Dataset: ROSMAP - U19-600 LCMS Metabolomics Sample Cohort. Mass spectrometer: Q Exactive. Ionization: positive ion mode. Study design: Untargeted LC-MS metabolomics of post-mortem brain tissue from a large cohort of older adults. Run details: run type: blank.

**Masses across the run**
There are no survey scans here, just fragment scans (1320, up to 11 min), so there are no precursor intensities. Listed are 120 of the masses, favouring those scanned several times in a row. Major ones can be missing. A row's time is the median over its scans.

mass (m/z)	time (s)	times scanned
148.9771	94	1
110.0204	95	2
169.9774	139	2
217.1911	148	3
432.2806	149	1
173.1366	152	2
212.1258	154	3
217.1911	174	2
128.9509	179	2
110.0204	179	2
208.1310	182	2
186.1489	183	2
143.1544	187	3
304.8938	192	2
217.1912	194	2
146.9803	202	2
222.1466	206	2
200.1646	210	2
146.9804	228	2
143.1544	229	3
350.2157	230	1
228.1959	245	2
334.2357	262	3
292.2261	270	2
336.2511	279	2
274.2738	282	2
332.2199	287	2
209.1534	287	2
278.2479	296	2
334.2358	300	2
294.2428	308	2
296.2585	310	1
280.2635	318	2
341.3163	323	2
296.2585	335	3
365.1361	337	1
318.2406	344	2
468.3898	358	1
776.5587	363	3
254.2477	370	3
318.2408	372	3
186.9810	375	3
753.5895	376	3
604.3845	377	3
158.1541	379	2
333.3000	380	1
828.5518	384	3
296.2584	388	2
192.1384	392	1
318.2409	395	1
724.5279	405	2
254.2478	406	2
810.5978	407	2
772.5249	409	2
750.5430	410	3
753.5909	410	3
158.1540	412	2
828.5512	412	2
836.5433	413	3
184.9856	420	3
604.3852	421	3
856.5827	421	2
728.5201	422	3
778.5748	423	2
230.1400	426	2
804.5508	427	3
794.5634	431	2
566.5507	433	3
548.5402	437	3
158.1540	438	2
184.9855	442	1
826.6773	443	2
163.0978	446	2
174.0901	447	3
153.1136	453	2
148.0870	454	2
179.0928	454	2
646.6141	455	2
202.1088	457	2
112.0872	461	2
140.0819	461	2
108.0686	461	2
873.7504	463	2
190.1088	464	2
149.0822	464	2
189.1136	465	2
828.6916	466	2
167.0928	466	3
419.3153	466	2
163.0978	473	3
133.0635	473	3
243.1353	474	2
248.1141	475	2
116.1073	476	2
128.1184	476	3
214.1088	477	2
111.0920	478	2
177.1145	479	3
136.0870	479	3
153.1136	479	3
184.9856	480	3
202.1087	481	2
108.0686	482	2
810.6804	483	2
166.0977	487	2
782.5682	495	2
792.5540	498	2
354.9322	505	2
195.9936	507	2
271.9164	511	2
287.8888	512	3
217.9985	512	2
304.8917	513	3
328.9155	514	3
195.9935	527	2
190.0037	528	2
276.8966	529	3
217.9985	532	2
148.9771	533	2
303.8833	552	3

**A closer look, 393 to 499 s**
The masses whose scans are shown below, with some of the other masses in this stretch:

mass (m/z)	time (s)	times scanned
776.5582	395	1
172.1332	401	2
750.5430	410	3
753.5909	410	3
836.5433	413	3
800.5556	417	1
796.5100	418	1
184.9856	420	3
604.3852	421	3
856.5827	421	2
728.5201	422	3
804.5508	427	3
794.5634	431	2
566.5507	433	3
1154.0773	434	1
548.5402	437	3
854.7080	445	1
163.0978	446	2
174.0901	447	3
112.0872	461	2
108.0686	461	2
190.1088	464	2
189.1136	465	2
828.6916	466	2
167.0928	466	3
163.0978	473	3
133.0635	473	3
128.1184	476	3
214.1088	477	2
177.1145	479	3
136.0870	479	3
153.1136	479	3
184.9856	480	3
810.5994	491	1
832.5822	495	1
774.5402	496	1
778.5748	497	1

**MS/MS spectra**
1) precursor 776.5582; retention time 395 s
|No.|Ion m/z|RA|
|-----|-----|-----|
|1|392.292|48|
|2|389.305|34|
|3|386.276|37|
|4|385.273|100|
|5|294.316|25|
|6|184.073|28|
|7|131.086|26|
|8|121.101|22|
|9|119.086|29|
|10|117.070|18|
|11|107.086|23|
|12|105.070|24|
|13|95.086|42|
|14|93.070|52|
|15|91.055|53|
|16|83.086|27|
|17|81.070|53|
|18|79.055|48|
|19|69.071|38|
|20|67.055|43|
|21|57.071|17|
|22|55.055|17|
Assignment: Composition C45H79NO7P+; not identified further. (p = 0.99).
Fragment ions:
55.055 C4H7+
57.071 C4H9+
67.055 C5H7+
69.071 C5H9+
79.055 C6H7+
81.070 C6H9+
83.086 C6H11+
91.055 C7H7+
93.070 C7H9+
95.086 C7H11+
105.070 C8H9+
107.086 C8H11+
117.070 C9H9+
119.086 C9H11+
121.101 C9H13+
131.086 C10H11+
184.073 C5H15NO4P+
294.316 C20H40N+
385.273 C18H42O6P+
389.305 C25H41O3+
392.292 C24H40O4+•

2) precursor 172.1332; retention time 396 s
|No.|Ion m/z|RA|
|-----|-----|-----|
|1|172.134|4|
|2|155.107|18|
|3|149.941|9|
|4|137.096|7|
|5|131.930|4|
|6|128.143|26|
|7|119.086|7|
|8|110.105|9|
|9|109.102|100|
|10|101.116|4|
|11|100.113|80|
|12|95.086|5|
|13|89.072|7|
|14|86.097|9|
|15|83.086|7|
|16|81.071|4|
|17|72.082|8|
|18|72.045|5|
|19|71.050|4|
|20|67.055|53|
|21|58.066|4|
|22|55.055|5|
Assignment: Composition C9H18NO2+; not identified further. (p = 1.00).
Fragment ions:
55.055 C4H7+
67.055 C5H7+
81.071 C6H9+ (loss of C3H9NO2)
83.086 C6H11+ (loss of C3H7NO2)
95.086 C7H11+ (loss of C2H7NO2)
109.102 C8H13+ (loss of CH5NO2)
119.086 C9H11+ (loss of 2 H2O + NH3)
137.096 C9H13O+ (loss of H2O + NH3)
155.107 C9H15O2+ (loss of NH3)
172.134 C9H18NO2+ precursor

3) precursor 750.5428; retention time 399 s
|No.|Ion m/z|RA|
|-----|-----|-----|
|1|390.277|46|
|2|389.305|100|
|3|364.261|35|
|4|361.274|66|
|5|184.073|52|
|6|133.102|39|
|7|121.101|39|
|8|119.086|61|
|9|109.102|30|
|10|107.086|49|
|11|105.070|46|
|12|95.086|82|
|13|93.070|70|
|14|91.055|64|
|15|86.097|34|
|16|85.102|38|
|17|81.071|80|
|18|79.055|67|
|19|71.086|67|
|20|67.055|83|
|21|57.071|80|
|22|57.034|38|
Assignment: Composition C43H77NO7P+; not identified further. (p = 0.96).
Fragment ions:
57.034 C3H5O+
57.071 C4H9+
67.055 C5H7+
71.086 C5H11+
79.055 C6H7+
81.071 C6H9+
85.102 C6H13+
86.097 C5H12N+
91.055 C7H7+
93.070 C7H9+
95.086 C7H11+
105.070 C8H9+
107.086 C8H11+
109.102 C8H13+
119.086 C9H11+
121.101 C9H13+
133.102 C10H13+
184.073 C5H15NO4P+
361.274 C23H37O3+
364.261 C18H39NO4P+
389.305 C25H41O3+
390.277 C20H41NO4P+

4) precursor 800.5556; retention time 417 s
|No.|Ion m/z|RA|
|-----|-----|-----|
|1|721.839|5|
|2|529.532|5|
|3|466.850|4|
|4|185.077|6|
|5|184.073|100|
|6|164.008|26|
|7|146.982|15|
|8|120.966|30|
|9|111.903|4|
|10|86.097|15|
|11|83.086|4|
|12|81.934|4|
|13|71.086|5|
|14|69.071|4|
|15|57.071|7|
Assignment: Best ion formula, uncertain: C45H80NNaO7P+. This ion alone may not settle the call. (p = 0.84).
Fragment ions:
57.071 C4H9+
69.071 C5H9+
71.086 C5H11+
83.086 C6H11+
86.097 C5H12N+
146.982 C2H5NaO4P+
164.008 C2H8NNaO4P+
529.532 C35H70NaO+

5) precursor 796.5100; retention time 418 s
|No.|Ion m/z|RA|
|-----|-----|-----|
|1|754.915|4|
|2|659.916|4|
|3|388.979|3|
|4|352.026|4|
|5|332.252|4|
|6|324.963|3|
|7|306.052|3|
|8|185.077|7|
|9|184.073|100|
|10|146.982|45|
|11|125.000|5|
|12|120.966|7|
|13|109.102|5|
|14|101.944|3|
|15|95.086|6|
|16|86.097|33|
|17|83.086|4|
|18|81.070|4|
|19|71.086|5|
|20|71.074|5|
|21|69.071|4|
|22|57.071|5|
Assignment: Fragments with one fitting formula: 95.086 C7H11+, 86.097 C5H12N+.

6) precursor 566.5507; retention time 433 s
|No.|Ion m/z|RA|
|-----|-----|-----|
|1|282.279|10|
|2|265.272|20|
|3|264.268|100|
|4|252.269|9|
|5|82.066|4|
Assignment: Fragments are those of a ceramide. Mass fits Cer 18:1;O2/18:0, C36H71NO3, as [M+H]+.
Fragment ions:
82.066 C5H8N+
252.269 C17H34N+
264.268 C18H34N+
282.279 C18H36NO+

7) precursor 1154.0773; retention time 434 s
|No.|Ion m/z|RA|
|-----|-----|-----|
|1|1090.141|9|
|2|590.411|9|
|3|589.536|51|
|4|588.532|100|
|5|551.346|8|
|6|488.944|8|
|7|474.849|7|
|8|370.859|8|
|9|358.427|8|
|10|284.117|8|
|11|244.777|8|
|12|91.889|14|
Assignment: Comes out with scan 6, and together they fit one molecule, C36H71NO3, as [M+H]+ there and [2M+Na]+ here. That would make the ion C72H142N2NaO6+.

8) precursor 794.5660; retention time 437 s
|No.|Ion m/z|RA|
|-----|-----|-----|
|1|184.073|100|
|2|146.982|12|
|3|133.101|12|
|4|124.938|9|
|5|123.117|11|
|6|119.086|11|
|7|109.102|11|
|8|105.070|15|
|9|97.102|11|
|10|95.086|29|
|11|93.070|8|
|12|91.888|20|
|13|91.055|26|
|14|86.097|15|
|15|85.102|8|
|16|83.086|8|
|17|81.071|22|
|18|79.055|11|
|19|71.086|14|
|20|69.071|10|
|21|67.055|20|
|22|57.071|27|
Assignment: Fragments with one fitting formula: 133.101 C10H13+, 123.117 C9H15+, 119.086 C9H11+, 109.102 C8H13+, 105.070 C8H9+, 97.102 C7H13+, 95.086 C7H11+, 93.070 C7H9+, 91.055 C7H7+, 86.097 C5H12N+, 85.102 C6H13+, 83.086 C6H11+, 81.071 C6H9+, 79.055 C6H7+, 71.086 C5H11+, 69.071 C5H9+, 67.055 C5H7+. Possible markers: 91.055 (benzyl or tropylium).

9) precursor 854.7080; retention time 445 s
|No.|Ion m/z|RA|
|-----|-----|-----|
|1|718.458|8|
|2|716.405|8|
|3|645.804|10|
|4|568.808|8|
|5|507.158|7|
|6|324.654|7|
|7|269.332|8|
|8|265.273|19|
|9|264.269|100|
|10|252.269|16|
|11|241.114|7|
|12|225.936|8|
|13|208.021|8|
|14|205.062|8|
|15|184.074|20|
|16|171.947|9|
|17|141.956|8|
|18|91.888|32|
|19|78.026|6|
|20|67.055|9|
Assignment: Best ion formula, uncertain: C50H96NO9+. (p = 0.59).
Fragment ions:
67.055 C5H7+
252.269 C17H34N+
264.269 C18H34N+

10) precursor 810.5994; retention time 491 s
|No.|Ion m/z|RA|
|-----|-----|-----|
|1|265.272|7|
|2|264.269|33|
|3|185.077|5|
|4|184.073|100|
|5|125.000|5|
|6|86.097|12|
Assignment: PC 38:4, C46H84NO8P, [M+H]+; phosphatidylcholine by its class-specific fragments.
Fragment ions:
86.097 C5H12N+
125.000 C2H6O4P+
184.073 C5H15NO4P+
264.269 C18H34N+

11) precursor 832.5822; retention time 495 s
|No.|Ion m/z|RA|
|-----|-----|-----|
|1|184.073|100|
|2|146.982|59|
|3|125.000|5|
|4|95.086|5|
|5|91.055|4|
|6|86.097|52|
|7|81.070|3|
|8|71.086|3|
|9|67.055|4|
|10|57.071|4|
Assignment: Comes out with scan 10, and the two masses fit one molecule, C46H84NO8P, as [M+H]+ there and [M+Na]+ here. That would make the ion C46H84NNaO8P+.
Fragment ions:
86.097 C5H12N+
91.055 C7H7+
95.086 C7H11+
146.982 C2H5NaO4P+

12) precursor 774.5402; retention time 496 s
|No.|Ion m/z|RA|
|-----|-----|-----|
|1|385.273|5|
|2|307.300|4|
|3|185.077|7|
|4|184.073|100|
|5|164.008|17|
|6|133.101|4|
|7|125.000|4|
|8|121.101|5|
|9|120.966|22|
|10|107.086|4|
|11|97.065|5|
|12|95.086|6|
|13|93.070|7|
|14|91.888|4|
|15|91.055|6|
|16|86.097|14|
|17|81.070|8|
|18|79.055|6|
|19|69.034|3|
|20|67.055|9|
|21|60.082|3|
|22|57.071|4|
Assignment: Best ion formula, uncertain: C45H77NO7P+. A better scan would help confirm this. (p = 0.81).
Fragment ions:
57.071 C4H9+
67.055 C5H7+
79.055 C6H7+
81.070 C6H9+
86.097 C5H12N+
91.055 C7H7+
93.070 C7H9+
95.086 C7H11+
97.065 C6H9O+
121.101 C9H13+
184.073 C5H15NO4P+
307.300 C21H39O+
385.273 C18H42O6P+

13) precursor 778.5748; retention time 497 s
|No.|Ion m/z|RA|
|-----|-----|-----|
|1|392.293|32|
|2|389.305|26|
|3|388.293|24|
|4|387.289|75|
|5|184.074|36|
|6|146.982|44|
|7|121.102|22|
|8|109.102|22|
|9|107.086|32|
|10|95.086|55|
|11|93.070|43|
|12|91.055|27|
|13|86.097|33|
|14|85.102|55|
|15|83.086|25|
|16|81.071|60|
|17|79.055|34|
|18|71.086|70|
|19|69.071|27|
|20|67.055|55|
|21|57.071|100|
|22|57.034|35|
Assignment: Best ion formula, uncertain: C45H81NO7P+. A better scan would help confirm this. (p = 0.84).
Fragment ions:
57.034 C3H5O+
57.071 C4H9+
67.055 C5H7+
69.071 C5H9+
71.086 C5H11+
79.055 C6H7+
81.071 C6H9+
83.086 C6H11+
85.102 C6H13+
86.097 C5H12N+
91.055 C7H7+
93.070 C7H9+
95.086 C7H11+
107.086 C8H11+
109.102 C8H13+
121.102 C9H13+
184.074 C5H15NO4P+
387.289 C25H39O3+
389.305 C25H41O3+
392.293 C20H43NO4P+

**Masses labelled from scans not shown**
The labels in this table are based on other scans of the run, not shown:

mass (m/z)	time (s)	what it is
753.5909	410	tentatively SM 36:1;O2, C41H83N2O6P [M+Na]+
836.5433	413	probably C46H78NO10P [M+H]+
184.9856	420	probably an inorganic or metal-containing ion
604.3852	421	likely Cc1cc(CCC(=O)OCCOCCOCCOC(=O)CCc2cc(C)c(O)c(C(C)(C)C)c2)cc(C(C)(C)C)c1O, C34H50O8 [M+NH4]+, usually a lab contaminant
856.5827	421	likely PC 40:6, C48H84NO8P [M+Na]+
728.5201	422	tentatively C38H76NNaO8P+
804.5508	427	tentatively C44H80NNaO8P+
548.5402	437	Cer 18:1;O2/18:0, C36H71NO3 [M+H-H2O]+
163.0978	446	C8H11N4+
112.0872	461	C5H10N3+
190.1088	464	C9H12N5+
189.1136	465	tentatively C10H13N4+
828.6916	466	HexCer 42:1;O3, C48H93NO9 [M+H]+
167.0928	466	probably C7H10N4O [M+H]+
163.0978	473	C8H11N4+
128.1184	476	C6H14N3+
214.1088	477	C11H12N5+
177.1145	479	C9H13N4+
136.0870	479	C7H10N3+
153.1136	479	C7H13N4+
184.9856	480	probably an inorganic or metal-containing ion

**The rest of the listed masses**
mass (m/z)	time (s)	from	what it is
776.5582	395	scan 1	C45H79NO7P+
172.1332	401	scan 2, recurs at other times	C9H18NO2+ (perhaps background, or a peak's tail)
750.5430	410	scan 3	C43H77NO7P+
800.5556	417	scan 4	tentatively C45H80NNaO7P+
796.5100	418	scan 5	unknown
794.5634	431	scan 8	unknown
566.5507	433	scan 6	Cer 18:1;O2/18:0, C36H71NO3 [M+H]+
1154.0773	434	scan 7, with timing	probably [2M+Na]+ of the molecule that gives 566.5507 (Cer 18:1;O2/18:0)
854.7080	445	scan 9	tentatively C50H96NO9+
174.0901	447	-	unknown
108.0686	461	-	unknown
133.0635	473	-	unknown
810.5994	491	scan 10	PC 38:4, C46H84NO8P [M+H]+
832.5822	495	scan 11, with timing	probably [M+Na]+ of the molecule that gives 810.5994 (PC 38:4)
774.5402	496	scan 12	tentatively C45H77NO7P+
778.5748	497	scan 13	tentatively C45H81NO7P+

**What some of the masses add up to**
- At 433 s, 2 masses probably come from one molecule, Cer 18:1;O2/18:0 (C36H71NO3): 566.5507 [M+H]+ and 1154.0773 [2M+Na]+.
- At 491 s, 2 masses probably come from one molecule, PC 38:4 (C46H84NO8P): 810.5994 [M+H]+ and 832.5822 [M+Na]+.